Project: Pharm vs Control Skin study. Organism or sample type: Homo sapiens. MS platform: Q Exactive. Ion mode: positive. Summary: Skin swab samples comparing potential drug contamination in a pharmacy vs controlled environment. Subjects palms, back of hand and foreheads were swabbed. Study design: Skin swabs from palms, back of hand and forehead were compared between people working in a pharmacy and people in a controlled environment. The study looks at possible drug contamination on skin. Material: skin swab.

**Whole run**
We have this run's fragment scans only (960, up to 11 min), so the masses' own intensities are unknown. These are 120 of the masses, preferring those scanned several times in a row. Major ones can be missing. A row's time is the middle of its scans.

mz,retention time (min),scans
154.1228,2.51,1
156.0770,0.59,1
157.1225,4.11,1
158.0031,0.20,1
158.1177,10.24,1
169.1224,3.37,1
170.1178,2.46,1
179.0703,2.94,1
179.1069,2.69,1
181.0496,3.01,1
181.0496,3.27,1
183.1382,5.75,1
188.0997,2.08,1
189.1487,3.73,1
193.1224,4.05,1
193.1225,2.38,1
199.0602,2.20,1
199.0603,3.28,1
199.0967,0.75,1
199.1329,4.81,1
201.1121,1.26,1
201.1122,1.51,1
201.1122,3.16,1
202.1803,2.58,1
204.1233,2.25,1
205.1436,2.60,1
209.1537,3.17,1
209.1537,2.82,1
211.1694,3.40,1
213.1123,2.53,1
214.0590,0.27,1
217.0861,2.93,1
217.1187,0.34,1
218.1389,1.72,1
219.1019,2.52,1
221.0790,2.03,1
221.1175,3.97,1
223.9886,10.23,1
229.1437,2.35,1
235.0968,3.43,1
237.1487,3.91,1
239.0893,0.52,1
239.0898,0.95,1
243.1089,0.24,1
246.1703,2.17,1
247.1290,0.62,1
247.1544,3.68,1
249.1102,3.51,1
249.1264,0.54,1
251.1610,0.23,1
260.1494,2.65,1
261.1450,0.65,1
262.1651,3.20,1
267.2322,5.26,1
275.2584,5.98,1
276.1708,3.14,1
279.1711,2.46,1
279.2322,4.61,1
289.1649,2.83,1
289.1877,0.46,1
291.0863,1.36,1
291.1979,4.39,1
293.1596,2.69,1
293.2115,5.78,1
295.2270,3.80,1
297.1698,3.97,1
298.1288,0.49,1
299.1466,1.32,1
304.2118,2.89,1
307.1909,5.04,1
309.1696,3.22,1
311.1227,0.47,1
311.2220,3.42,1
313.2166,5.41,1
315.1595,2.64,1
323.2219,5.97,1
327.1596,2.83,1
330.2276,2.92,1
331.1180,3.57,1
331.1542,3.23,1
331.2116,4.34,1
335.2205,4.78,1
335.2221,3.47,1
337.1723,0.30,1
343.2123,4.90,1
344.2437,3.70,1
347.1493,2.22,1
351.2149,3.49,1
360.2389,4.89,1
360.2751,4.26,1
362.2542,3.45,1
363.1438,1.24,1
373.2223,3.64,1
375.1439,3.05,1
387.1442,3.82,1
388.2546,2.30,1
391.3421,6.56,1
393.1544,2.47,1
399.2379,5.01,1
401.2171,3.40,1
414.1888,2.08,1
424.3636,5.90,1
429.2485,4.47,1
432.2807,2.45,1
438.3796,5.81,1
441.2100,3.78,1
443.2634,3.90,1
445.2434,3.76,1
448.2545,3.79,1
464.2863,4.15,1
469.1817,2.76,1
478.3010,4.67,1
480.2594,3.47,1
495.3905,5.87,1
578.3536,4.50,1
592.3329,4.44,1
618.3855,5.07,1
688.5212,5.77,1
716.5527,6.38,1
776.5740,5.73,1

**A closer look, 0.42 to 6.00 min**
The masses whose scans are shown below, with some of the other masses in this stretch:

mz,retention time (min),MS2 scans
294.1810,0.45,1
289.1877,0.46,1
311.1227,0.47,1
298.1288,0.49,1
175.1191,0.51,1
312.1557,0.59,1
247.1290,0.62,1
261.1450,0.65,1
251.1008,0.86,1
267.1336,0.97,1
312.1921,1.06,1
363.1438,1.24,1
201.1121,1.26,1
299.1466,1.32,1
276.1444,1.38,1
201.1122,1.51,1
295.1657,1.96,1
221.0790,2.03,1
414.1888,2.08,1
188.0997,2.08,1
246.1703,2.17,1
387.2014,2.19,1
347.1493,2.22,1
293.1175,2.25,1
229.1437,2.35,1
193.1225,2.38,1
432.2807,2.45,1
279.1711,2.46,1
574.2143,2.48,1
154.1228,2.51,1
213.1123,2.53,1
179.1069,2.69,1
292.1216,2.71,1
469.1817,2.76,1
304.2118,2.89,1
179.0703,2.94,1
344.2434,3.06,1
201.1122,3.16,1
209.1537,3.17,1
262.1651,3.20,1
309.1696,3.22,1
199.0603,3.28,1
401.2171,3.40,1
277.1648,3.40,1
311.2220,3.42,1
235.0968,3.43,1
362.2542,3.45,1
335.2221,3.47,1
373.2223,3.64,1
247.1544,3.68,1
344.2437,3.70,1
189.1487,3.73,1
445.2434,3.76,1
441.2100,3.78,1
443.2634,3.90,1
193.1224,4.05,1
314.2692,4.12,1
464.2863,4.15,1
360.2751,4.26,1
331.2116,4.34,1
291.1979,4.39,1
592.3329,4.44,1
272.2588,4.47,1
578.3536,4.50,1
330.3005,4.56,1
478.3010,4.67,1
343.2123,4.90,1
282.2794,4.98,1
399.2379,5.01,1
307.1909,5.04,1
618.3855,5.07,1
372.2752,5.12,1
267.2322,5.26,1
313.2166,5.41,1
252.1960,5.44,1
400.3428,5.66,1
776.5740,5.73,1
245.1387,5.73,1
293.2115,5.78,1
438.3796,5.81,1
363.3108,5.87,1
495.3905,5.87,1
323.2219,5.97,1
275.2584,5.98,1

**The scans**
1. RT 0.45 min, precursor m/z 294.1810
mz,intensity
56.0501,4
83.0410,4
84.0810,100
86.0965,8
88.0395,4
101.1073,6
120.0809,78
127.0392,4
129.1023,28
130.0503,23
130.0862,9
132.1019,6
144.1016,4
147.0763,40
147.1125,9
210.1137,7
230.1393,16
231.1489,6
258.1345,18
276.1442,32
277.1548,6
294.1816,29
Likely formula C15H23N3O3 ([M+H]+, ion C15H24N3O3+). Estimated probability 0.97. Class: Carboxylic acids and derivatives.
Ranked candidates for C15H23N3O3 [M+H]+:
  0.47 Lysylphenylalanine, NCCCCC(N)C(=O)NC(Cc1ccccc1)C(=O)O
  0.11 phenylalanyllysine, NCCCCC(NC(=O)C(N)Cc1ccccc1)C(=O)O
  0.42 none of these
Annotated peaks:
  56.0501: C3H6N+
  84.0810: C5H10N+
  86.0965: C5H12N+
  88.0395: C3H6NO2+
  101.1073: C5H13N2+
  120.0809: C8H10N+
  127.0392: C6H7O3+
  129.1023: C6H13N2O+
  130.0503: C5H8NO3+
  130.0862: C6H12NO2+
  132.1019: C6H14NO2+
  144.1016: C7H14NO2+
  147.0763: C5H11N2O3+
  147.1125: C6H15N2O2+
  210.1137: C11H16NO3+ loss of C4H8N2
  231.1489: C14H19N2O+ loss of CH5NO2
  277.1548: C15H21N2O3+ loss of NH3
  294.1816: precursor

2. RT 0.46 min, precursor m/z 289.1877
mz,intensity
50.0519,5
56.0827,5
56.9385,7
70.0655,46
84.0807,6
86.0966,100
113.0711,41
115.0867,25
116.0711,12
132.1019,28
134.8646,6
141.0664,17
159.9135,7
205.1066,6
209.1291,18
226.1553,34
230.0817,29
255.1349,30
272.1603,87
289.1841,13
Likely formula C12H24N4O4 ([M+H]+, ion C12H25N4O4+). Estimated probability 0.98. Class: Carboxylic acids and derivatives.
Ranked candidates for C12H24N4O4 [M+H]+:
  0.08 CCC(C)C(NC(=O)C(N)CCCNC(N)=O)C(=O)O (in silico)
  0.05 CC(C)CC(NC(=O)C(N)CCCNC(N)=O)C(=O)O (in silico)
  0.87 none of these
Annotated peaks:
  70.0655: C4H8N+
  84.0807: C5H10N+
  86.0966: C5H12N+
  113.0711: C5H9N2O+
  115.0867: C5H11N2O+
  116.0711: C5H10NO2+
  132.1019: C6H14NO2+
  141.0664: C6H9N2O2+
  209.1291: C11H17N2O2+
  226.1553: C11H20N3O2+ loss of CH5NO2
  272.1603: C12H22N3O4+ loss of NH3
  289.1841: precursor

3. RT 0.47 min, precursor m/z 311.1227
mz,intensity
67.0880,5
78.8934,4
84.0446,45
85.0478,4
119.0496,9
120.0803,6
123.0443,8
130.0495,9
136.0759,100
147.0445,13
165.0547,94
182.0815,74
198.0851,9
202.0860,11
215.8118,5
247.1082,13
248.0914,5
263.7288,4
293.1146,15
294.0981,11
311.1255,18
[M+H]+ of C14H18N2O6, probably Glutamyltyrosine, NC(CCC(=O)NC(Cc1ccc(O)cc1)C(=O)O)C(=O)O. Estimated probability 0.88. Class: Carboxylic acids and derivatives.
Ranked candidates for C14H18N2O6 [M+H]+:
  0.88 Glutamyltyrosine, NC(CCC(=O)NC(Cc1ccc(O)cc1)C(=O)O)C(=O)O
  0.12 none of these
Annotated peaks:
  84.0446: C4H6NO+
  119.0496: C8H7O+
  120.0803: C8H10N+ phenylalanine immonium
  123.0443: C7H7O2+
  130.0495: C5H8NO3+ (piece *C(=O)CCC(N)C(=O)O)
  136.0759: C8H10NO+ tyrosine immonium
  147.0445: C9H7O2+
  165.0547: C9H9O3+ (piece *C(Cc1ccc(O)cc1)C(=O)O)
  182.0815: C9H12NO3+ (piece *NC(Cc1ccc(O)cc1)C(=O)O)
  202.0860: C12H12NO2+
  247.1082: C13H15N2O3+ loss of CH2O2 + H2O
  248.0914: C13H14NO4+ loss of CH5NO2
  294.0981: C14H16NO6+ loss of NH3
  311.1255: precursor

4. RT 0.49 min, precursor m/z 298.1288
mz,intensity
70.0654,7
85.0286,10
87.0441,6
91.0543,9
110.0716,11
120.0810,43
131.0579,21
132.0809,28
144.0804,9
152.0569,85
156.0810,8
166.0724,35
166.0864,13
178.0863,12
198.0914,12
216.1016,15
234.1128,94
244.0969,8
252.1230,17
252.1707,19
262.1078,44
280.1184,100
Likely formula C14H19NO6 ([M+H]+, ion C14H20NO6+). Estimated probability 0.93. Class: Carboxylic acids and derivatives.
Ranked candidates for C14H19NO6 [M+H]+:
  0.24 O=C(O)C(Cc1ccccc1)NCC1(O)OCC(O)C1O
  0.19 O=C(O)C(Cc1ccccc1)NCC(=O)C(O)C(O)CO
  0.57 none of these
Annotated peaks:
  70.0654: C4H8N+
  85.0286: C4H5O2+
  87.0441: C4H7O2+
  91.0543: C7H7+
  120.0810: C8H10N+
  132.0809: C9H10N+
  144.0804: C10H10N+
  156.0810: C11H10N+
  166.0864: C9H12NO2+
  178.0863: C10H12NO2+
  198.0914: C13H12NO+
  216.1016: C13H14NO2+
  234.1128: C13H16NO3+ loss of CH2O2 + H2O
  244.0969: C14H14NO3+ loss of 3 H2O
  252.1230: C13H18NO4+ loss of CH2O2
  262.1078: C14H16NO4+ loss of 2 H2O
  280.1184: C14H18NO5+ loss of H2O

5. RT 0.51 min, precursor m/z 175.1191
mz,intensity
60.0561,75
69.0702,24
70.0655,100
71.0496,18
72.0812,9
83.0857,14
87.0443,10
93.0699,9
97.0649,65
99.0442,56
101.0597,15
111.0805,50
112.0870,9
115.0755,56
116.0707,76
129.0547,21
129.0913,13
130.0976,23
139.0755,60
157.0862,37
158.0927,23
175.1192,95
Composition C6H15N4O2+; not identified further. Estimated probability 1.00.
Annotated peaks:
  70.0655: C4H8N+
  71.0496: C4H7O+
  72.0812: C4H10N+
  87.0443: C4H7O2+ loss of C2H8N4
  112.0870: C5H10N3+ loss of CH5NO2
  116.0707: C5H10NO2+ loss of CH5N3
  130.0976: C5H12N3O+ loss of CH3NO
  158.0927: C6H12N3O2+ loss of NH3
  175.1192: precursor

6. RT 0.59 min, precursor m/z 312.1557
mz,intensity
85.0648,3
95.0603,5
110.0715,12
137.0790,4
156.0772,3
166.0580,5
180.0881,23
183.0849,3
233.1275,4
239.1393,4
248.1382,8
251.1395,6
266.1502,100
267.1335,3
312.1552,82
Likely formula C14H21N3O5 ([M+H]+, ion C14H22N3O5+). Estimated probability 0.95.
Ranked candidates for C14H21N3O5 [M+H]+:
  0.16 O=C(O)CCCCCCC(=O)NC(Cc1cnc[nH]1)C(=O)O (in silico)
  0.84 none of these
Annotated peaks:
  95.0603: C5H7N2+
  110.0715: C5H8N3+
  251.1395: C13H19N2O3+ loss of CH3NO2
  266.1502: C13H20N3O3+ loss of CH2O2
  312.1552: precursor

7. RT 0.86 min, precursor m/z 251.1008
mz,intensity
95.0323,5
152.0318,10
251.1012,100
Likely formula C10H16N2O4 ([M+Na]+, ion C10H16N2NaO4+). Estimated probability 0.77. Class: Carboxylic acids and derivatives. This ion alone may not settle the call.
Annotated peaks:
  152.0318: C5H7NNaO3+ loss of C5H9NO
  251.1012: precursor

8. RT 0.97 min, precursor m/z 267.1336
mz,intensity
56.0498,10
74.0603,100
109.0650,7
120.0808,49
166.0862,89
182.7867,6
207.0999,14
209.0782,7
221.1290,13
[M+H]+, C13H18N2O4, CC(O)C(N)C(=O)NC(Cc1ccccc1)C(=O)O, H-Thr-Phe-OH [level 2].
Annotated peaks:
  56.0498: C3H6N+
  74.0603: C3H8NO+
  120.0808: C8H10N+ phenylalanine immonium
  166.0862: C9H12NO2+ (piece *NC(Cc1ccccc1)C(=O)O)
  221.1290: C12H17N2O2+ loss of CH2O2

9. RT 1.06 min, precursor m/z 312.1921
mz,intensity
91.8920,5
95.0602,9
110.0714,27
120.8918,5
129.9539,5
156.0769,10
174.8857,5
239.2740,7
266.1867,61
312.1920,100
Likely formula C15H25N3O4 ([M+H]+, ion C15H26N3O4+). Estimated probability 0.91. Class: Carboxylic acids and derivatives.
Ranked candidates for C15H25N3O4 [M+H]+:
  0.09 O=C(CCCCCCCCO)NC(Cc1cnc[nH]1)C(=O)O (in silico)
  0.09 CCCCCC1OC(O)CC1n1cnc(CC(N)C(=O)O)c1
  0.03 CC(O)CCCCCCC(=O)NC(Cc1cnc[nH]1)C(=O)O (in silico)
  0.79 none of these
Annotated peaks:
  95.0602: C5H7N2+
  110.0714: C5H8N3+
  156.0769: C6H10N3O2+
  266.1867: C14H24N3O2+ loss of CH2O2
  312.1920: precursor

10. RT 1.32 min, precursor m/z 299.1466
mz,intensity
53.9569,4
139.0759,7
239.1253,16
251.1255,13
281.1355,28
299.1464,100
Likely formula C13H24O6 ([M+Na]+, ion C13H24NaO6+). Estimated probability 0.90.
Annotated peaks:
  139.0759: C8H11O2+
  239.1253: C11H20NaO4+ loss of C2H4O2
  251.1255: C12H20NaO4+ loss of CH4O2
  281.1355: C13H22NaO5+ loss of H2O
  299.1464: precursor

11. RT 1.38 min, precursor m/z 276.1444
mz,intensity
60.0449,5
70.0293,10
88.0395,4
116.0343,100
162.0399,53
Likely formula C12H21NO6 ([M+H]+, ion C12H22NO6+). Estimated probability 0.91. Class: Carboxylic acids and derivatives.
Annotated peaks:
  60.0449: C2H6NO+
  70.0293: C3H4NO+
  116.0343: C4H6NO3+
  162.0399: C5H8NO5+

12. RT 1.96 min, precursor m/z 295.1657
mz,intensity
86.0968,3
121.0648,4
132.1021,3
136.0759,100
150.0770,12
[M+H]+ of C15H22N2O4: H-Tyr-Leu-OH, CC(C)CC(NC(=O)C(N)Cc1ccc(O)cc1)C(=O)O, or an isomer much like it. Estimated probability 0.91. Class: Carboxylic acids and derivatives.
Ranked candidates for C15H22N2O4 [M+H]+:
  0.39 H-Tyr-Leu-OH, CC(C)CC(NC(=O)C(N)Cc1ccc(O)cc1)C(=O)O
  0.09 H-Tyr-Ile-OH, CCC(C)C(NC(=O)C(N)Cc1ccc(O)cc1)C(=O)O
  0.52 none of these
Annotated peaks:
  136.0759: C8H10NO+
  150.0770: C5H12NO4+

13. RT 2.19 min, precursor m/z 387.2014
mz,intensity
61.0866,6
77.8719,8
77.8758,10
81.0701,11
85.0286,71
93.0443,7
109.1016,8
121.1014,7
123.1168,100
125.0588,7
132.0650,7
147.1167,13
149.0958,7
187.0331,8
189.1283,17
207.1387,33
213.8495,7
Likely formula C19H30O8 ([M+H]+, ion C19H31O8+). Estimated probability 0.88.
Ranked candidates for C19H30O8 [M+H]+:
  0.32 CC(=O)C=C(O)C1=C(C)CC(OC2OC(CO)C(O)C(O)C2O)CC1(C)C
  0.11 CC(=O)C=CC12OC1(C)CC(OC1OC(CO)C(O)C(O)C1O)CC2(C)C
  0.04 Citroside A, CC(=O)C=C=C1C(C)(C)CC(O)CC1(C)OC1OC(CO)C(O)C(O)C1O
  0.53 none of these
Annotated peaks:
  81.0701: C6H9+
  85.0286: C4H5O2+
  109.1016: C8H13+
  121.1014: C9H13+
  123.1168: C9H15+
  147.1167: C11H15+
  149.0958: C10H13O+
  189.1283: C13H17O+
  207.1387: C13H19O2+

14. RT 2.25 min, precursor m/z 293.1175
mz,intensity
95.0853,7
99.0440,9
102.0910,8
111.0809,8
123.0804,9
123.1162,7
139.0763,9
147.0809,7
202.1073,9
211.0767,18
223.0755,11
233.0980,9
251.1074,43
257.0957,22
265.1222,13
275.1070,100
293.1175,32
Composition C19H17O3+; not identified further. Estimated probability 1.00.
Annotated peaks:
  95.0853: C7H11+
  99.0440: C5H7O2+
  111.0809: C7H11O+
  139.0763: C8H11O2+
  147.0809: C10H11O+
  223.0755: C15H11O2+ loss of C4H6O
  251.1074: C17H15O2+ loss of C2H2O
  257.0957: C19H13O+ loss of 2 H2O
  265.1222: C18H17O2+ loss of CO
  275.1070: C19H15O2+ loss of H2O
  293.1175: precursor

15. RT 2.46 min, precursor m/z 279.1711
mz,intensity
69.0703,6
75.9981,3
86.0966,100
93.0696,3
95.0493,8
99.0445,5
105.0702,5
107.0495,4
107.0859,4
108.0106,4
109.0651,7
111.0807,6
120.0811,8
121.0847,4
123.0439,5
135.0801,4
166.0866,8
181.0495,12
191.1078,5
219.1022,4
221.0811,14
Likely formula C15H22N2O3 ([M+H]+, ion C15H23N2O3+). Estimated probability 0.86. Class: Carboxylic acids and derivatives.
Ranked candidates for C15H22N2O3 [M+H]+:
  0.18 H-Ile-Phe, CCC(C)C(N)C(=O)NC(Cc1ccccc1)C(=O)O
  0.82 none of these
Annotated peaks:
  69.0703: C5H9+
  86.0966: C5H12N+
  95.0493: C6H7O+
  99.0445: C5H7O2+
  105.0702: C8H9+
  107.0495: C7H7O+
  109.0651: C7H9O+
  111.0807: C7H11O+
  120.0811: C8H10N+
  123.0439: C7H7O2+
  135.0801: C9H11O+
  166.0866: C9H12NO2+
  191.1078: C12H15O2+ loss of C3H8N2O

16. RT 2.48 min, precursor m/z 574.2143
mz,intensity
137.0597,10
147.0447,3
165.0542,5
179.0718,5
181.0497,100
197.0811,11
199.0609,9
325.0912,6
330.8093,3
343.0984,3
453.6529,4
Likely formula C25H32O14 ([M+NH4]+, ion C25H36NO14+). Estimated probability 0.98. Class: Tannins.
Annotated peaks:
  137.0597: C8H9O2+
  165.0542: C9H9O3+
  181.0497: C9H9O4+
  197.0811: C10H13O4+
  199.0609: C9H11O5+
  325.0912: C15H17O8+

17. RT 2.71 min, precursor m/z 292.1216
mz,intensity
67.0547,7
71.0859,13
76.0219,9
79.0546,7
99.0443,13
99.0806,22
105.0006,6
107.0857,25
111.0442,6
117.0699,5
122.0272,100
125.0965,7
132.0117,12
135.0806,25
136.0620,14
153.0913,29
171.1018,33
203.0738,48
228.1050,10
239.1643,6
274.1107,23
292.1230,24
Likely formula C12H21NO5S ([M+H]+, ion C12H22NO5S+). Estimated probability 0.98. Class: Carboxylic acids and derivatives.
Annotated peaks:
  67.0547: C5H7+
  71.0859: C5H11+
  76.0219: C2H6NS+
  79.0546: C6H7+
  99.0443: C5H7O2+
  99.0806: C6H11O+
  105.0006: C3H5O2S+
  107.0857: C8H11+
  111.0442: C6H7O2+
  117.0699: C9H9+
  122.0272: C3H8NO2S+
  125.0965: C8H13O+
  132.0117: C4H6NO2S+
  135.0806: C9H11O+
  153.0913: C9H13O2+
  171.1018: C9H15O3+
  203.0738: C9H15O3S+ loss of C3H7NO2
  228.1050: C11H18NO2S+ loss of CH2O2 + H2O
  274.1107: C12H20NO4S+ loss of H2O
  292.1230: precursor

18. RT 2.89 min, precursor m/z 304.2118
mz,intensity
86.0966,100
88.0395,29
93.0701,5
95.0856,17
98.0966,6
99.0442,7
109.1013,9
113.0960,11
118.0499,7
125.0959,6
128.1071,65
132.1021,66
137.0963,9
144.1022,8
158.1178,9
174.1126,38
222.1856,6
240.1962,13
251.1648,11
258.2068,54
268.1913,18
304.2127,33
Likely formula C15H29NO5 ([M+H]+, ion C15H30NO5+). Estimated probability 0.97. Class: Carboxylic acids and derivatives.
Annotated peaks:
  86.0966: C5H12N+
  88.0395: C3H6NO2+
  93.0701: C7H9+
  95.0856: C7H11+
  98.0966: C6H12N+
  99.0442: C5H7O2+
  109.1013: C8H13+
  113.0960: C7H13O+
  118.0499: C4H8NO3+
  125.0959: C8H13O+
  128.1071: C7H14NO+
  132.1021: C6H14NO2+
  137.0963: C9H13O+
  144.1022: C7H14NO2+
  158.1178: C8H16NO2+
  174.1126: C8H16NO3+
  222.1856: C14H24NO+
  240.1962: C14H26NO2+ loss of CH2O2 + H2O
  251.1648: C15H23O3+ loss of 2 H2O + NH3
  258.2068: C14H28NO3+ loss of CH2O2
  268.1913: C15H26NO3+ loss of 2 H2O
  304.2127: precursor

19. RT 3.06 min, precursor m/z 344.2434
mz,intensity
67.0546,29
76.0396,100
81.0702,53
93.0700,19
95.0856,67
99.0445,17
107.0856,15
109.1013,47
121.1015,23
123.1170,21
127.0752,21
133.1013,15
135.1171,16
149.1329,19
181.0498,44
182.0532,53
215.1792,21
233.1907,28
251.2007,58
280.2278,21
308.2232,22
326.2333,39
Likely formula C18H33NO5 ([M+H]+, ion C18H34NO5+). Estimated probability 0.91.
Ranked candidates for C18H33NO5 [M+H]+:
  0.13 O=C(O)CNC(=O)CCCCCCCCC(=O)CCCCCCO (in silico)
  0.87 none of these
Annotated peaks:
  67.0546: C5H7+
  76.0396: C2H6NO2+
  81.0702: C6H9+
  93.0700: C7H9+
  95.0856: C7H11+
  99.0445: C5H7O2+
  107.0856: C8H11+
  109.1013: C8H13+
  121.1015: C9H13+
  123.1170: C9H15+
  127.0752: C7H11O2+
  133.1013: C10H13+
  135.1171: C10H15+
  149.1329: C11H17+
  181.0498: C9H9O4+
  215.1792: C16H23+
  233.1907: C16H25O+
  251.2007: C16H27O2+ loss of C2H7NO3
  280.2278: C17H30NO2+ loss of CH2O2 + H2O
  308.2232: C18H30NO3+ loss of 2 H2O
  326.2333: C18H32NO4+ loss of H2O

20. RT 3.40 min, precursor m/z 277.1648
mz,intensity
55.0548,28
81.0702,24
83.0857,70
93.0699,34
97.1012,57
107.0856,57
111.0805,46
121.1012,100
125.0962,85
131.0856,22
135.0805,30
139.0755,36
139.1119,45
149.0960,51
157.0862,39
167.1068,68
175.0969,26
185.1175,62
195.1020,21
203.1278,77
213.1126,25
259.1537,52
Likely formula C13H24O6 ([M+H]+, ion C13H25O6+). Estimated probability 0.98.
Annotated peaks:
  55.0548: C4H7+
  81.0702: C6H9+
  83.0857: C6H11+
  93.0699: C7H9+
  97.1012: C7H13+
  107.0856: C8H11+
  111.0805: C7H11O+
  121.1012: C9H13+
  125.0962: C8H13O+
  131.0856: C10H11+
  135.0805: C9H11O+
  139.0755: C8H11O2+
  139.1119: C9H15O+
  149.0960: C10H13O+
  157.0862: C8H13O3+
  167.1068: C10H15O2+
  175.0969: C8H15O4+
  185.1175: C10H17O3+ loss of C3H8O3
  195.1020: C11H15O3+
  203.1278: C10H19O4+ loss of C3H6O2
  213.1126: C11H17O4+
  259.1537: C13H23O5+ loss of H2O

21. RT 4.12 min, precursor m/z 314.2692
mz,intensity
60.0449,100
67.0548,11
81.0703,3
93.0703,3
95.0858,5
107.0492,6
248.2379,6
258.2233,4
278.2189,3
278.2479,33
Likely formula C18H35NO3 ([M+H]+, ion C18H36NO3+). Estimated probability 0.75.
Ranked candidates for C18H35NO3 [M+H]+:
  0.09 Prosopinine, CCC(=O)CCCCCCCCCC1CCC(O)C(CO)N1
  0.07 12-[5-hydroxy-6-(hydroxymethyl)piperidin-2-yl]dodecan-2-one, CC(=O)CCCCCCCCCCC1CCC(O)C(CO)N1
  0.05 12-[5-hydroxy-6-(hydroxymethyl)piperidin-2-yl]dodecan-6-one, CCCCCC(=O)CCCCCCC1CCC(O)C(CO)N1
  0.79 none of these
Annotated peaks:
  60.0449: C2H6NO+
  67.0548: C5H7+
  95.0858: C7H11+
  107.0492: C7H7O+
  248.2379: C17H30N+
  278.2479: C18H32NO+ loss of 2 H2O

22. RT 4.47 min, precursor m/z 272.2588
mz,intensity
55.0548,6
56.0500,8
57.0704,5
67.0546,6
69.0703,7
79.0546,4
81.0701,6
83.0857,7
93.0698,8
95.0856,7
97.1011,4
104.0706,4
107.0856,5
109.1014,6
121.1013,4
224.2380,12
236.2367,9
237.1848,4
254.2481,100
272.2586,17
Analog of SPB 17:1;O2; mass difference -14.0157, -CH2. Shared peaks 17, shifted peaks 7. Formula C16H33NO2, [M+H]+. Suggests one CH2 fewer (demethylated form or lower homolog). The link is tentative.
Annotated peaks:
  55.0548: C4H7+
  56.0500: C3H6N+
  57.0704: C4H9+
  67.0546: C5H7+
  69.0703: C5H9+
  79.0546: C6H7+
  81.0701: C6H9+
  83.0857: C6H11+
  93.0698: C7H9+
  95.0856: C7H11+
  97.1011: C7H13+
  107.0856: C8H11+
  109.1014: C8H13+
  121.1013: C9H13+
  224.2380: C15H30N+ loss of CH4O2
  236.2367: C16H30N+ loss of 2 H2O
  254.2481: C16H32NO+ loss of H2O
  272.2586: precursor

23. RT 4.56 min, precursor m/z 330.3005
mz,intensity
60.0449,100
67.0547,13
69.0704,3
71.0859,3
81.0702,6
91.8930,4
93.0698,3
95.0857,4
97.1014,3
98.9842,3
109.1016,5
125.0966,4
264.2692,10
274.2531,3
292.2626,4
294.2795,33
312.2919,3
Likely formula C19H39NO3 ([M+H]+, ion C19H40NO3+). Estimated probability 0.94.
Ranked candidates for C19H39NO3 [M+H]+:
  0.06 Penaresidin A, CCC(C)C(O)CCCCCCCCCCC1NC(CO)C1O
  0.04 CCC(C)CC(O)CCCCCCCCCC1NC(CO)C1O
  0.90 none of these
Annotated peaks:
  60.0449: C2H6NO+
  67.0547: C5H7+
  81.0702: C6H9+
  95.0857: C7H11+
  109.1016: C8H13+
  264.2692: C18H34N+
  294.2795: C19H36NO+ loss of 2 H2O

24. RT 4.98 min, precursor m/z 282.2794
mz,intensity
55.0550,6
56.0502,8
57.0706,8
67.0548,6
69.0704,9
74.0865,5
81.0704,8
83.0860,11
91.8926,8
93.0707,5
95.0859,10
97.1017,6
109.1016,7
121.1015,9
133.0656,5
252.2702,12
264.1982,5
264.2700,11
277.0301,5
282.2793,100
Composition C18H36NO+; not identified further. Estimated probability 1.00.
Annotated peaks:
  55.0550: C4H7+
  56.0502: C3H6N+
  57.0706: C4H9+
  67.0548: C5H7+
  69.0704: C5H9+
  81.0704: C6H9+
  83.0860: C6H11+
  93.0707: C7H9+
  95.0859: C7H11+
  97.1017: C7H13+
  109.1016: C8H13+
  121.1015: C9H13+
  282.2793: precursor

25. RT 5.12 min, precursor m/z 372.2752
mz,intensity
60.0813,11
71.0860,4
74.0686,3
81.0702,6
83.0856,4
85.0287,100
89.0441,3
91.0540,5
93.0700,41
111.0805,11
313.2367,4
CAR 13:1;O, C20H37NO5, [M+H]+; acylcarnitine by its class-specific fragments.
Annotated peaks:
  60.0813: C3H10N+
  71.0860: C5H11+
  81.0702: C6H9+
  83.0856: C6H11+
  85.0287: C4H5O2+
  91.0540: C7H7+
  93.0700: C7H9+
  111.0805: C7H11O+

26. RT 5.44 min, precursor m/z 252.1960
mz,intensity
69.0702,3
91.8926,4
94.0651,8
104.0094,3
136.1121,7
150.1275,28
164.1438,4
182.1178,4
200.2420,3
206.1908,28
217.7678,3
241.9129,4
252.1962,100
Composition C15H26NO2+; not identified further. Estimated probability 1.00.
Annotated peaks:
  69.0702: C5H9+
  94.0651: C6H8N+
  136.1121: C9H14N+
  150.1275: C10H16N+
  164.1438: C11H18N+ loss of C4H8O2
  182.1178: C10H16NO2+ loss of C5H10
  206.1908: C14H24N+ loss of CH2O2
  252.1962: precursor

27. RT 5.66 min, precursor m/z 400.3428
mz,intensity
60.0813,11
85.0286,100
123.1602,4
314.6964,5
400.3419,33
Composition C23H46NO4+; not identified further. Estimated probability 1.00. Class: Fatty Acyls.
Annotated peaks:
  60.0813: C3H10N+
  85.0286: C4H5O2+
  400.3419: precursor

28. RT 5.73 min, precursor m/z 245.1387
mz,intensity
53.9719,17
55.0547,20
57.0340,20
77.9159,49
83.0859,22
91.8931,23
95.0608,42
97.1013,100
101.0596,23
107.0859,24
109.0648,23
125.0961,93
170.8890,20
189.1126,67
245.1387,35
Ion formula probably C12H21O5+. Estimated probability 0.76.
Annotated peaks:
  55.0547: C4H7+
  57.0340: C3H5O+
  83.0859: C6H11+
  97.1013: C7H13+
  101.0596: C5H9O2+
  107.0859: C8H11+
  109.0648: C7H9O+
  125.0961: C8H13O+
  189.1126: C9H17O4+ loss of C3H4O
  245.1387: precursor

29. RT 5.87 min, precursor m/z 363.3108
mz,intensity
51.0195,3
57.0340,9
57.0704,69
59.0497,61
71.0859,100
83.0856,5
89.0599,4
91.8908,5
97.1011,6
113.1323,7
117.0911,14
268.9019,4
Likely formula C20H42O5 ([M+H]+, ion C20H43O5+). Estimated probability 0.96. Class: Organooxygen compounds.
Ranked candidates for C20H42O5 [M+H]+:
  0.17 CCCCC(CC)COCC(C)OCC(C)OCC(C)OCC(C)O
  0.14 CCCCCCCCOCC(C)OCC(C)OCC(C)OCC(C)O
  0.07 3,6,9,12-Tetraoxatetracosan-1-ol, CCCCCCCCCCCCOCCOCCOCCOCCO
  0.04 2-[2-[2-(2-octoxypropoxy)propoxy]propoxy]propan-1-ol, CCCCCCCCOC(C)COC(C)COC(C)COC(C)CO
  0.03 CCCCC(CC)COC(C)COC(C)COC(C)COC(C)CO
  0.55 none of these
Annotated peaks:
  57.0340: C3H5O+
  57.0704: C4H9+
  59.0497: C3H7O+
  71.0859: C5H11+
  83.0856: C6H11+
  97.1011: C7H13+
  113.1323: C8H17+
  117.0911: C6H13O2+

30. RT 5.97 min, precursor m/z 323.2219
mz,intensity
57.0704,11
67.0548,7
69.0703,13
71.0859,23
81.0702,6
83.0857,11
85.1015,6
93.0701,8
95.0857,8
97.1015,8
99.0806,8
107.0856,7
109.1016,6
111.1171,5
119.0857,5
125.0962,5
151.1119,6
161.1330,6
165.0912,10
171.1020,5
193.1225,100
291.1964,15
Likely formula C19H30O4 ([M+H]+, ion C19H31O4+). Estimated probability 0.86.
Annotated peaks:
  57.0704: C4H9+
  67.0548: C5H7+
  69.0703: C5H9+
  71.0859: C5H11+
  81.0702: C6H9+
  83.0857: C6H11+
  85.1015: C6H13+
  93.0701: C7H9+
  95.0857: C7H11+
  97.1015: C7H13+
  99.0806: C6H11O+
  107.0856: C8H11+
  109.1016: C8H13+
  111.1171: C8H15+
  119.0857: C9H11+
  125.0962: C8H13O+
  151.1119: C10H15O+
  161.1330: C12H17+
  165.0912: C10H13O2+
  171.1020: C9H15O3+
  193.1225: C12H17O2+
  291.1964: C18H27O3+ loss of CH4O

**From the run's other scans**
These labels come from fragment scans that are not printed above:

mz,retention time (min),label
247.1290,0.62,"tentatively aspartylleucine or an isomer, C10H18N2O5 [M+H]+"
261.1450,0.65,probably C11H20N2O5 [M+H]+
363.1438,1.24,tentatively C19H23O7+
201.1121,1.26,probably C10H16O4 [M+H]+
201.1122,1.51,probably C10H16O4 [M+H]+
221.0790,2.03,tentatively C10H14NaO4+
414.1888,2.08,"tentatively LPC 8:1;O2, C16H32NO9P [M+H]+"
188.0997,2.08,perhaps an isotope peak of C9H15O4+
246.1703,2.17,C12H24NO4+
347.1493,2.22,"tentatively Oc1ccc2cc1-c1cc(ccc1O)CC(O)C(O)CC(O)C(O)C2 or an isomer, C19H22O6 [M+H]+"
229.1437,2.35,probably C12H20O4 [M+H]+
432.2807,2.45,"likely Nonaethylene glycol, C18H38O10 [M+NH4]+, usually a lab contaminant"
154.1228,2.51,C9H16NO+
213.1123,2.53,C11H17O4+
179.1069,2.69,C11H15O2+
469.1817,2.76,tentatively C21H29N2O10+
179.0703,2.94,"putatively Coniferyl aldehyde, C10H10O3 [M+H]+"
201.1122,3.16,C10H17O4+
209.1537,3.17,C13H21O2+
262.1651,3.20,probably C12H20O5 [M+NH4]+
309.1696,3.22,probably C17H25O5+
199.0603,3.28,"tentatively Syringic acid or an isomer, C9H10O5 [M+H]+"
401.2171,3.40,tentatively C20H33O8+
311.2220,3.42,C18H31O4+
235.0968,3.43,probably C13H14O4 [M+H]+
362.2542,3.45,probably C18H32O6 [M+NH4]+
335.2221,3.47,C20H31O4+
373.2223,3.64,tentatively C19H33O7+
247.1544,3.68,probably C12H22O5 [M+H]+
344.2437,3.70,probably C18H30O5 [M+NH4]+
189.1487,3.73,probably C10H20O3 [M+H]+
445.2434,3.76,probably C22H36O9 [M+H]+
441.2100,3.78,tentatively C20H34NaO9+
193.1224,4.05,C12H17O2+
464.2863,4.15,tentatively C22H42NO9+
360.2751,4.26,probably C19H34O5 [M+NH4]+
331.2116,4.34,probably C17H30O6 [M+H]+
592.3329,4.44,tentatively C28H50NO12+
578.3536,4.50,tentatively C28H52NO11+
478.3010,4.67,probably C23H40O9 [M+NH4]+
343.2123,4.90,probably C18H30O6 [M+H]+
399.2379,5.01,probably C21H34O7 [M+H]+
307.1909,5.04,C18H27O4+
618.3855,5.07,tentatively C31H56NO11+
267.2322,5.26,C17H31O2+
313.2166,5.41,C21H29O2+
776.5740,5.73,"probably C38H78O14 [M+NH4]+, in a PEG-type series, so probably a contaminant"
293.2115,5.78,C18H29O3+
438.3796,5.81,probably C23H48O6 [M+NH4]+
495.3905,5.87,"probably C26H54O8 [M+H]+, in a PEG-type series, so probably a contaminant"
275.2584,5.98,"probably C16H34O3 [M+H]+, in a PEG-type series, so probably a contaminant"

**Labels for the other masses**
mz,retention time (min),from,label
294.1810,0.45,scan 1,probably C15H23N3O3 [M+H]+
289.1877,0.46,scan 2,probably C12H24N4O4 [M+H]+
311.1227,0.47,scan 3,"likely Glutamyltyrosine, C14H18N2O6 [M+H]+"
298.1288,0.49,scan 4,probably C14H19NO6 [M+H]+
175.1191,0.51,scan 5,C6H15N4O2+
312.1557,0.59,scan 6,probably C14H21N3O5 [M+H]+
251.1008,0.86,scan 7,probably C10H16N2O4 [M+Na]+
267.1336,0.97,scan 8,"putatively H-Thr-Phe-OH, C13H18N2O4 [M+H]+"
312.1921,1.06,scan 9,probably C15H25N3O4 [M+H]+
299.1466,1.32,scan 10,probably C13H24O6 [M+Na]+
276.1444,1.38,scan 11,probably C12H21NO6 [M+H]+
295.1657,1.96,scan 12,"H-Tyr-Leu-OH or an isomer, C15H22N2O4 [M+H]+"
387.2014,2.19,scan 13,probably C19H30O8 [M+H]+
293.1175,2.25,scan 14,C19H17O3+
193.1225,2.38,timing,probably [M+H-2H2O]+ of the molecule that gives 229.1437 (C12H20O4)
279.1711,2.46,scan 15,probably C15H22N2O3 [M+H]+
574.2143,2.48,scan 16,probably C25H32O14 [M+NH4]+
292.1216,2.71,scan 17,probably C12H21NO5S [M+H]+
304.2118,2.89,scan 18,probably C15H29NO5 [M+H]+
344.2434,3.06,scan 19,probably C18H33NO5 [M+H]+
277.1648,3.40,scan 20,probably C13H24O6 [M+H]+
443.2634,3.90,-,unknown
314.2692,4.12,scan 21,probably C18H35NO3 [M+H]+
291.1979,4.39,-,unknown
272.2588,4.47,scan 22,probably C16H33NO2 [M+H]+
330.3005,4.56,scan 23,probably C19H39NO3 [M+H]+
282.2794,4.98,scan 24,C18H36NO+
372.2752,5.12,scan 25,"CAR 13:1;O, C20H37NO5 [M+H]+"
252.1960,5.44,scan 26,C15H26NO2+
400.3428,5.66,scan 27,C23H46NO4+
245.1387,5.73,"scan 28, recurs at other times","tentatively C12H21O5+ (perhaps background, or a peak's tail)"
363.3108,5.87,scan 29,"probably C20H42O5 [M+H]+, in a PEG-type series, so probably a contaminant"
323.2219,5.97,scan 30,probably C19H30O4 [M+H]+

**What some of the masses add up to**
- At 2.35 min, 2 masses probably come from one molecule, C12H20O4: 229.1437 [M+H]+ and 193.1225 [M+H-2H2O]+.